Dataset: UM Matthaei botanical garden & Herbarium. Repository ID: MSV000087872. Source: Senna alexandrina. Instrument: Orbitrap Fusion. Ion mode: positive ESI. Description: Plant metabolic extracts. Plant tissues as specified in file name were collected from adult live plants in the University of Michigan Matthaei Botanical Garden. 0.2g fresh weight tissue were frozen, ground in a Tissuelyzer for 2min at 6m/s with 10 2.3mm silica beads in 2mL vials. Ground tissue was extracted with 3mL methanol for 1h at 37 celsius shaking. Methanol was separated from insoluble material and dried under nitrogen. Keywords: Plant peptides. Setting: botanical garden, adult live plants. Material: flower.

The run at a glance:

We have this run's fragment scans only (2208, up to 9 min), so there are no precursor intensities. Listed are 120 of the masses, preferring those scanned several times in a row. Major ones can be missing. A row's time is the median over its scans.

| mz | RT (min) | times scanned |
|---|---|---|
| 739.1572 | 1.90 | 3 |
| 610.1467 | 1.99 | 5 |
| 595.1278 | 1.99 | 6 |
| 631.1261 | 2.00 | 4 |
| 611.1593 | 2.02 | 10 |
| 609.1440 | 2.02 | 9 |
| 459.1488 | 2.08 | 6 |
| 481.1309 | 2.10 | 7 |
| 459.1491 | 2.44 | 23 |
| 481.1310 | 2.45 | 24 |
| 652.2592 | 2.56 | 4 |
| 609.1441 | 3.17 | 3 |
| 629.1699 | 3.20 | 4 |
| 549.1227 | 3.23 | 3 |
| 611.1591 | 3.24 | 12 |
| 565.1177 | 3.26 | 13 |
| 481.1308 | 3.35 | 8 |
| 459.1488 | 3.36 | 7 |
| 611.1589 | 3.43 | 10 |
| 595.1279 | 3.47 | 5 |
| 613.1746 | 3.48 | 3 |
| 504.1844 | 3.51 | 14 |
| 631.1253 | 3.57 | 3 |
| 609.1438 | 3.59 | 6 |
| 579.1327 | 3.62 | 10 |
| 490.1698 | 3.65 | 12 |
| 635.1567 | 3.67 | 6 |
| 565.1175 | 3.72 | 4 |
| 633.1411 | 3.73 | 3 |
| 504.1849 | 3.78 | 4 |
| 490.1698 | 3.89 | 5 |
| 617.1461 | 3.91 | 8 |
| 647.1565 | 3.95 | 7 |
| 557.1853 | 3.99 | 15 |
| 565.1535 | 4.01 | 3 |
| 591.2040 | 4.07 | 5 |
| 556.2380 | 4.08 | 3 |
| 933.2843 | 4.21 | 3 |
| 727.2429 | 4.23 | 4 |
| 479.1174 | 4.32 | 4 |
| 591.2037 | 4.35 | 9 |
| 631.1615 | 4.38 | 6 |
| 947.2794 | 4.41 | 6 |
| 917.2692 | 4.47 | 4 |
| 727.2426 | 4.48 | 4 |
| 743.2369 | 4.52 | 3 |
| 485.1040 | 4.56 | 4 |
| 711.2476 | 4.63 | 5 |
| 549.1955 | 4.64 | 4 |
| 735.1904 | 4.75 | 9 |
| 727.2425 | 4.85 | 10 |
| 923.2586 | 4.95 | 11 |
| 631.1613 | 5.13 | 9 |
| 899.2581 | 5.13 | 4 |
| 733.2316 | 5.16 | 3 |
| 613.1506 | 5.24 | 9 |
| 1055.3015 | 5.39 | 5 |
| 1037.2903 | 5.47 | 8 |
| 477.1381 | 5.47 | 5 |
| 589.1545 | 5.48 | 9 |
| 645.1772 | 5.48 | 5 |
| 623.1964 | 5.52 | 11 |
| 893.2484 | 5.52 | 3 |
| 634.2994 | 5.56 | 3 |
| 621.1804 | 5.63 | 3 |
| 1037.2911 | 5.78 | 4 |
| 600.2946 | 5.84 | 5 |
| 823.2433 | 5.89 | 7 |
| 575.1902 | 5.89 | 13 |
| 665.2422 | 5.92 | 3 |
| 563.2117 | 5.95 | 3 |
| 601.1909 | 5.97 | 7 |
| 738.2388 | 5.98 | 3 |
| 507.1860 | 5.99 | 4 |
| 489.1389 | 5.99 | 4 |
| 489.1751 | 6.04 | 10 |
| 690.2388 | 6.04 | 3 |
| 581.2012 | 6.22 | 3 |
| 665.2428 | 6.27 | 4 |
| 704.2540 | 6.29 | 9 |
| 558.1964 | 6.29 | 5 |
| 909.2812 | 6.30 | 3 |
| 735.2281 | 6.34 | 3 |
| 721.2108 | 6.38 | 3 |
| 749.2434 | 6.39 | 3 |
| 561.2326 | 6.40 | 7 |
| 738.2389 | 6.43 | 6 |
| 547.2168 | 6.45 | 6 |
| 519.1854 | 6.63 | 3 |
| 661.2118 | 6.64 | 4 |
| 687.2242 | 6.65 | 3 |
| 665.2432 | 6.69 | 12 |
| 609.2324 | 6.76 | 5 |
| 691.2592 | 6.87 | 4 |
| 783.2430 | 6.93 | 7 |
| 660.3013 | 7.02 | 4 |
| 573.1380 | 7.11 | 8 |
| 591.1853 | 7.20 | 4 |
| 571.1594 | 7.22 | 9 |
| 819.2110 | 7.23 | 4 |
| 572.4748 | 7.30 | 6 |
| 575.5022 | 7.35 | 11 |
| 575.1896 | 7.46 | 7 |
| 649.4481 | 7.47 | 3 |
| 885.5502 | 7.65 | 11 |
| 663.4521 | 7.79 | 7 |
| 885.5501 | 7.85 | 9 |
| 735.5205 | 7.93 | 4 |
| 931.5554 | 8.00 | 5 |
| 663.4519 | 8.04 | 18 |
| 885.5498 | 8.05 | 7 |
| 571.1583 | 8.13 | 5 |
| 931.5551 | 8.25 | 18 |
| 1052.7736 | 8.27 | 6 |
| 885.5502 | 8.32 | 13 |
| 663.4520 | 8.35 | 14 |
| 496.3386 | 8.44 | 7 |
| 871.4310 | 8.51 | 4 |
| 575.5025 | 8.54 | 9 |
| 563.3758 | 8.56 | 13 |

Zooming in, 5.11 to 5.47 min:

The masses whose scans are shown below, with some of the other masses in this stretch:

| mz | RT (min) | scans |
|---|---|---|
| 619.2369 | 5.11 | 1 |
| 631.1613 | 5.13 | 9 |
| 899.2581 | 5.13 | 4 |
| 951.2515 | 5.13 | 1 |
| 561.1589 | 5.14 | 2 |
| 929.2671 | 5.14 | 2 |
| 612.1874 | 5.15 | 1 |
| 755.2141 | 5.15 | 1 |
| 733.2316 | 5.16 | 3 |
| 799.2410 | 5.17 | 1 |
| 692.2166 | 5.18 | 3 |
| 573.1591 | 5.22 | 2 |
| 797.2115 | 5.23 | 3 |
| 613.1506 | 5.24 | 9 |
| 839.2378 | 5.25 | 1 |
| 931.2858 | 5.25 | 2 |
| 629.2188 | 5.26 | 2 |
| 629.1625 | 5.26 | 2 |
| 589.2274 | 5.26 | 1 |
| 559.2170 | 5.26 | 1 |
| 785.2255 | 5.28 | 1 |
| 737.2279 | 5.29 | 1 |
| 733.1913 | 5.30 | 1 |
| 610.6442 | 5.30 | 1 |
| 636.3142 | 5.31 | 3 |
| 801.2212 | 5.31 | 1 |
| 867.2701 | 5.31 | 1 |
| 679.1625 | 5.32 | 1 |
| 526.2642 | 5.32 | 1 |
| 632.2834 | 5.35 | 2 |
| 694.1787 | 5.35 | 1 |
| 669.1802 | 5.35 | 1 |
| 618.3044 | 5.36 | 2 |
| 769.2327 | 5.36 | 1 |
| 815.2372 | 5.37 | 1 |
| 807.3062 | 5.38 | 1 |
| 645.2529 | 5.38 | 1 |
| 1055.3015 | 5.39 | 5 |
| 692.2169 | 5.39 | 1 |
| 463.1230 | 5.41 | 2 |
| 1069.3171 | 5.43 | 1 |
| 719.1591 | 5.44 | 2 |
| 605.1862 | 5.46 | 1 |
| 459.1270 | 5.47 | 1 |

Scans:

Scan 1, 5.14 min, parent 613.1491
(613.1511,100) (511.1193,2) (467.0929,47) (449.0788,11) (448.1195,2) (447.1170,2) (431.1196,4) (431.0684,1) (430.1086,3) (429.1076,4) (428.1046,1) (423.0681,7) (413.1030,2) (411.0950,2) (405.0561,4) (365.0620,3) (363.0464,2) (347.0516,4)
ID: Mass differences fit C6H10O4 to 467.0929. Ion formula probably C28H30NaO14+. Another ion of the same compound would help confirm this. (p = 0.82)

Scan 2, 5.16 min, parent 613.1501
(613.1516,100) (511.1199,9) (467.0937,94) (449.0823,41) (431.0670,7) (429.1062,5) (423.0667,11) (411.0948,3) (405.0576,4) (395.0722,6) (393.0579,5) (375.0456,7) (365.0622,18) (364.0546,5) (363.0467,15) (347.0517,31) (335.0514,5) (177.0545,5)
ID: Mass differences fit C6H10O4 to 467.0937. Tentatively 3'-O-Methylmaysin, COc1cc(-c2cc(=O)c3c(O)c(C4OC(C)C(=O)C(O)C4OC4OC(C)C(O)C(O)C4O)c(O)cc3o2)ccc1O or a related isomer (C28H30O14, [M+Na]+). (p = 0.52) Likely class: Flavonoids.

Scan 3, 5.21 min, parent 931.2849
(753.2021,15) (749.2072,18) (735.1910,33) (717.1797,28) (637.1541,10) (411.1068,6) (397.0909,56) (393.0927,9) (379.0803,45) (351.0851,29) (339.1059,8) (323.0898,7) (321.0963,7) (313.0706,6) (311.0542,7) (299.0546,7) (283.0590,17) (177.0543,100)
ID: Likely formula C44H50O22 ([M+H]+, ion C44H51O22+). (p = 0.88)

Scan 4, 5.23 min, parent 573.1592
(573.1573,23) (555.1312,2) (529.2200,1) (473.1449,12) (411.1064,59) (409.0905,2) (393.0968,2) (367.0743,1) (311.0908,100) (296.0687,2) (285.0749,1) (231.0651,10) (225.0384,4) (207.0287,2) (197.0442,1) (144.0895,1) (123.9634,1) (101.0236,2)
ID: Ion formula probably C28H29O13+. Another ion of the same compound would help confirm this. (p = 0.89)

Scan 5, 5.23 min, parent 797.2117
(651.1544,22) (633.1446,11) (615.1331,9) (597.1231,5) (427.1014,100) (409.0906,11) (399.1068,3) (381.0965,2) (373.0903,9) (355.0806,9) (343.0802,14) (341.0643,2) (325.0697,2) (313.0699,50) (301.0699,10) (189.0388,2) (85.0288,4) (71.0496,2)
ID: Mass differences fit C6H10O4 to 651.1544. Likely formula C35H40O21 ([M+H]+, ion C35H41O21+). This scan alone may not settle the call. (p = 0.77)

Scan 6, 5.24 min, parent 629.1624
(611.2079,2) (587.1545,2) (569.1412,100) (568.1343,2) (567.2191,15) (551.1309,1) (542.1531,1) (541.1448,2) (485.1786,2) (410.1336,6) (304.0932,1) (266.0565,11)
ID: Mass differences fit C2H4O2 to 569.1412. Tentative formulas, best first: C32H30NaO12+, score 0.41.

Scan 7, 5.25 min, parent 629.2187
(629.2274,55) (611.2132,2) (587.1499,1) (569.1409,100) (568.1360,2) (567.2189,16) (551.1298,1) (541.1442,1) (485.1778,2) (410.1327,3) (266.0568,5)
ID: Tentative formulas, best first: C27H37N2O15+, score 0.38.

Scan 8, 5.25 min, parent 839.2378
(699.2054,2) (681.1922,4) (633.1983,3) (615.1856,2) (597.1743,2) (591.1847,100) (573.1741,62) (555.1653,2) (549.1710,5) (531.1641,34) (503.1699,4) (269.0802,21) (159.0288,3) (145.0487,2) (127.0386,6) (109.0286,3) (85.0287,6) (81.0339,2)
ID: Likely formula C39H44O19 ([M+Na]+, ion C39H44NaO19+). Another ion of the same compound would help confirm this. (p = 0.74)

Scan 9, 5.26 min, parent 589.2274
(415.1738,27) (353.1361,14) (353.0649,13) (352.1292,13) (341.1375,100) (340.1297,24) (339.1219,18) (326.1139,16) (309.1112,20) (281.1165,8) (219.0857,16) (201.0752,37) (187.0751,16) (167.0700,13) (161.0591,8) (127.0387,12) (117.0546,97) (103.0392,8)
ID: Likely formula C30H36O12 ([M+H]+, ion C30H37O12+). (p = 0.70)

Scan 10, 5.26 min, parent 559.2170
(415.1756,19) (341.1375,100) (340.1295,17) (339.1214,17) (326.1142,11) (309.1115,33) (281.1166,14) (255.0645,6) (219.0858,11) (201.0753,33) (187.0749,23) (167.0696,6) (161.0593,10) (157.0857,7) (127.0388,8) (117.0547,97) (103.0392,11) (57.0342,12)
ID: Ion formula probably C29H35O11+. (p = 0.78)

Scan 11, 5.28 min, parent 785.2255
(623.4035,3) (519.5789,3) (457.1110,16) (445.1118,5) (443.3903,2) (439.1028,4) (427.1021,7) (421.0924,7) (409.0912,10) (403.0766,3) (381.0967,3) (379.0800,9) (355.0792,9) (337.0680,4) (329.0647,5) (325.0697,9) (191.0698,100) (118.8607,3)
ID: Ion formula probably C38H41O18+. This scan alone may not settle the call. (p = 0.62)

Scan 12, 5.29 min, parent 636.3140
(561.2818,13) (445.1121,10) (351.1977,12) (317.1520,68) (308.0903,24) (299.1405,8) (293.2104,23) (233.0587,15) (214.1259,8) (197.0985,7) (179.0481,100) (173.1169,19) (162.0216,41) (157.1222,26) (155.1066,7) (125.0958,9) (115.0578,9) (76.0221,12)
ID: Mass differences fit C2H5NO2 to 561.2818. Likely formula C28H49N3O11S ([M+H]+, ion C28H50N3O11S+). (p = 0.74) Likely class: Carboxylic acids and derivatives.

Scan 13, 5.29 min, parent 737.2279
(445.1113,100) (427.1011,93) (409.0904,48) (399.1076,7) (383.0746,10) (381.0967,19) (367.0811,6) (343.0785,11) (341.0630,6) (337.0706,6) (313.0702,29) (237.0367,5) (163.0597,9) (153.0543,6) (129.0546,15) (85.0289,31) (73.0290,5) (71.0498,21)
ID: Likely formula C34H40O18 ([M+H]+, ion C34H41O18+). (p = 0.97) Likely class: Flavonoids.

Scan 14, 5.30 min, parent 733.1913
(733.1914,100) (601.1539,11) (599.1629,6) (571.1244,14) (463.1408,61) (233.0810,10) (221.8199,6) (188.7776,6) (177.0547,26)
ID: Tentative formulas, best first: C32H38NaO18+, score 0.15.

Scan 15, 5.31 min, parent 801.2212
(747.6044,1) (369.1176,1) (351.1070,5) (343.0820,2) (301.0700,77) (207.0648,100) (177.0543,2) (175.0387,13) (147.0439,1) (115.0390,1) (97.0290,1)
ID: Ion formula C38H41O19+; adduct and structure open. (p = 0.99)

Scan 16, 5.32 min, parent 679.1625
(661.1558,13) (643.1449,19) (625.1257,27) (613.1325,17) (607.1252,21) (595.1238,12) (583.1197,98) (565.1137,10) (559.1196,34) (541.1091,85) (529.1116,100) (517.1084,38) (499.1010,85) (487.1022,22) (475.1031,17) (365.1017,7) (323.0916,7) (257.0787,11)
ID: Mass differences fit C6H10O5 to 517.1084, C6H12O6 to 499.1010. Ion formula probably C32H32NaO15+. (p = 0.83)

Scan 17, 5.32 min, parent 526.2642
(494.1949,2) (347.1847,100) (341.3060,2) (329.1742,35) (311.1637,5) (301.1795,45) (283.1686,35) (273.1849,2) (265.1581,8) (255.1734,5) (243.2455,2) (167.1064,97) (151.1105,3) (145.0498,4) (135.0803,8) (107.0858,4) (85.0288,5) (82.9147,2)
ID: Likely formula C26H36O10 ([M+NH4]+, ion C26H40NO10+). (p = 0.95)

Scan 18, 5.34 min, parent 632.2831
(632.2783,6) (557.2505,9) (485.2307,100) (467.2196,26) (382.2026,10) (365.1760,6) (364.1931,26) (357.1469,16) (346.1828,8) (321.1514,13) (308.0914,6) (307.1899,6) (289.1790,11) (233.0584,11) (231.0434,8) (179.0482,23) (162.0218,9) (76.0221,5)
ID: Ion formula probably C28H46N3O11S+. (p = 0.56)

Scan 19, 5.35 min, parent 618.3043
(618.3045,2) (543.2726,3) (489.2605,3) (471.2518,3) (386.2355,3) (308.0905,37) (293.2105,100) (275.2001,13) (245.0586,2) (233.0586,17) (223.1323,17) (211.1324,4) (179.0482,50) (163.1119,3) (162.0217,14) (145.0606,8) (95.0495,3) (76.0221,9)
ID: Comes out with scan 12, and the two masses fit one molecule, C28H49N3O11S, as [M+H]+ there and [M+H-H2O]+ here. So this ion is probably C28H48N3O10S+.

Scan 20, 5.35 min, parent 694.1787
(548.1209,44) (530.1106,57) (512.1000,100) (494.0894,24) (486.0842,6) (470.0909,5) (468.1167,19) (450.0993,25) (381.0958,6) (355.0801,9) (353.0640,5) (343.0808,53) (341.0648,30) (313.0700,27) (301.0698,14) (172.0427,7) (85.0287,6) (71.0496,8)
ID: Mass differences fit C6H10O4 to 548.1209. Likely formula C31H35NO15S ([M+H]+, ion C31H36NO15S+). (p = 0.77)

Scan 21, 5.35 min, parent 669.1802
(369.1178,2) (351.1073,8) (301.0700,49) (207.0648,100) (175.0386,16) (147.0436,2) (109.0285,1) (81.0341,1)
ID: Ion formula C33H33O15+; adduct and structure open. (p = 1.00) Likely class: Flavonoids.

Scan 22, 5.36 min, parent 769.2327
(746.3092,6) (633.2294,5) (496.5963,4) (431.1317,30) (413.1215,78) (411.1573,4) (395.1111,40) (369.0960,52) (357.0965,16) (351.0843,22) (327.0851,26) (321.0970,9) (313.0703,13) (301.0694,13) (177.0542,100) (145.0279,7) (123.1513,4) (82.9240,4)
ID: Likely formula C38H40O17 ([M+H]+, ion C38H41O17+). (p = 0.99)

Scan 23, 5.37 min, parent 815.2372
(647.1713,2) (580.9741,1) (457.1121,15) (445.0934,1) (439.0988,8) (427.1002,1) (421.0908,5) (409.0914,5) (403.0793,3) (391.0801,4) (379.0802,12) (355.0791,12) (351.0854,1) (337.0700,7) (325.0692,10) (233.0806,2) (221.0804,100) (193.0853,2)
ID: Tentatively Spinosin 6'''-(E)-sinapoyl ester, COc1cc(C=CC(=O)OCC2OC(OC3C(c4c(OC)cc5oc(-c6ccc(O)cc6)cc(=O)c5c4O)OC(CO)C(O)C3O)C(O)C(O)C2O)cc(OC)c1O or a related isomer (C39H42O19, [M+H]+). (p = 0.51)

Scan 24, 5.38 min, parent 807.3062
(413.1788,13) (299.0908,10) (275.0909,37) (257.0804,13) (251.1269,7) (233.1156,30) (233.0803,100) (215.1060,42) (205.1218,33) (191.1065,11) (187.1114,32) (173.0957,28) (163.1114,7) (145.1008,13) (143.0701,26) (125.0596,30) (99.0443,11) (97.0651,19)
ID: Ion formula probably C39H51O18+. Another ion of the same compound would help confirm this. (p = 0.63)

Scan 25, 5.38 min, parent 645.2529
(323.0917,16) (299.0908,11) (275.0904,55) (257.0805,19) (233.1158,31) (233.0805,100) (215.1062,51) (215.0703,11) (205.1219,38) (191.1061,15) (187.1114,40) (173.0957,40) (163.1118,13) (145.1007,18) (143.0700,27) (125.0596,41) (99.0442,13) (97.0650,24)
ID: Fragments with one fitting formula: 145.1007 C11H13+, 99.0442 C5H7O2+, 97.0650 C6H9O+. Tentative formulas, best first: C33H41O13+, score 0.63. The first would be C33H40O13 as [M+H]+.

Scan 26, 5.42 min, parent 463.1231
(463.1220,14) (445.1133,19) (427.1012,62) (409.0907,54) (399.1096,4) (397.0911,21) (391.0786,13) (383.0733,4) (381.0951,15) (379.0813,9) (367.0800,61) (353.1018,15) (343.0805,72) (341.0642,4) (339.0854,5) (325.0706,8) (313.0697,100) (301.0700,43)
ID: Ion formula C22H23O11+; adduct and structure open. (p = 1.00)

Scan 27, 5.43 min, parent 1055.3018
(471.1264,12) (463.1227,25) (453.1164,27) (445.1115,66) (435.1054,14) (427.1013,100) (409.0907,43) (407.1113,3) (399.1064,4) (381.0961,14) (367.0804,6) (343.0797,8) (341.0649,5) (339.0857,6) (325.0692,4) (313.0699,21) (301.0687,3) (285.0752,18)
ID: Ion formula probably C50H55O25+. Another ion of the same compound would help confirm this. (p = 0.72)

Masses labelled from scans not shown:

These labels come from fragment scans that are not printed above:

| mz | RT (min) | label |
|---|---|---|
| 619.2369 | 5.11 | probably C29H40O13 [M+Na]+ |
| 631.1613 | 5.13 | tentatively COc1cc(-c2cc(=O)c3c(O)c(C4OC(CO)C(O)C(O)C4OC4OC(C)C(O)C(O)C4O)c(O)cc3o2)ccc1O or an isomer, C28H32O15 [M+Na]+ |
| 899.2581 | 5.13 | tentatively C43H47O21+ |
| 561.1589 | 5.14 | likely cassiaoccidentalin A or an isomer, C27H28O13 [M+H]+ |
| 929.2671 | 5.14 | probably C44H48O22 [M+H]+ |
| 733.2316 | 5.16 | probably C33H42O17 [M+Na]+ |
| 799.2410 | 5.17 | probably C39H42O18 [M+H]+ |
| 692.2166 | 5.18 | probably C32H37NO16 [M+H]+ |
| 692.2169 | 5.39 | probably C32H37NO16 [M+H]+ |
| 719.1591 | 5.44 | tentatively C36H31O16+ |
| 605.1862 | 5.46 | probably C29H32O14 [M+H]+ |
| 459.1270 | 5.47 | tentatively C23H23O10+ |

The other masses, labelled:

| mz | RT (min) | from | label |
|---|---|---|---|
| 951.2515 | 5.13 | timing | probably [M+Na]+ of the molecule that gives 929.2671 (C44H48O22) |
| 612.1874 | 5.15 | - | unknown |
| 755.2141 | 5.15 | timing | probably [M+2Na-H]+ of the molecule that gives 733.2316 (C33H42O17) |
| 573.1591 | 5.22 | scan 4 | tentatively C28H29O13+ |
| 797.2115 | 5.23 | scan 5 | probably C35H40O21 [M+H]+ |
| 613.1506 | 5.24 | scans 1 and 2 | tentatively 3'-O-Methylmaysin or an isomer, C28H30O14 [M+Na]+ |
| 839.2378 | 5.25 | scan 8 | probably C39H44O19 [M+Na]+ |
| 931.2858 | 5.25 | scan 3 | probably C44H50O22 [M+H]+ |
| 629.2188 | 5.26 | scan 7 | unknown |
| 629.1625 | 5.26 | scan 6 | unknown |
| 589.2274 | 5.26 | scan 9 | probably C30H36O12 [M+H]+ |
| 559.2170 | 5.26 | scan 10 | tentatively C29H35O11+ |
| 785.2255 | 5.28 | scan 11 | tentatively C38H41O18+ |
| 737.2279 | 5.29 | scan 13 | probably C34H40O18 [M+H]+ |
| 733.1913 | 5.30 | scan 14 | unknown |
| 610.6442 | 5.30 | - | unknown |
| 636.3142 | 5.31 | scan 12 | probably C28H49N3O11S [M+H]+ |
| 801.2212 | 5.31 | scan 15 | C38H41O19+ |
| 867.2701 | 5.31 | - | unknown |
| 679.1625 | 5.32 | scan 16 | tentatively C32H32NaO15+ |
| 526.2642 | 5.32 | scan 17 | probably C26H36O10 [M+NH4]+ |
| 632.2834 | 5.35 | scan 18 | tentatively C28H46N3O11S+ |
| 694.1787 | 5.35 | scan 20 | probably C31H35NO15S [M+H]+ |
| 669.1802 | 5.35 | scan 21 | C33H33O15+ |
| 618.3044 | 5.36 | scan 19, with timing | probably [M+H-H2O]+ of the molecule that gives 636.3142 (C28H49N3O11S) |
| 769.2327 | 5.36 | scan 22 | probably C38H40O17 [M+H]+ |
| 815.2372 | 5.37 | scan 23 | tentatively Spinosin 6'''-(E)-sinapoyl ester or an isomer, C39H42O19 [M+H]+ |
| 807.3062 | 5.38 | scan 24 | tentatively C39H51O18+ |
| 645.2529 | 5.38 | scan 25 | unknown |
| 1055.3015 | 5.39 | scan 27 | tentatively C50H55O25+ |
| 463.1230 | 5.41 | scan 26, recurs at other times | C22H23O11+ (perhaps background, or a peak's tail) |
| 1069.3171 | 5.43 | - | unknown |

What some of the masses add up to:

- At 5.14 min, 2 masses probably come from one molecule, C44H48O22: 929.2671 [M+H]+ and 951.2515 [M+Na]+.
- At 5.16 min, 2 masses probably come from one molecule, C33H42O17: 733.2316 [M+Na]+ and 755.2141 [M+2Na-H]+.
- At 5.31 min, 2 masses probably come from one molecule, C28H49N3O11S: 636.3142 [M+H]+ and 618.3044 [M+H-H2O]+.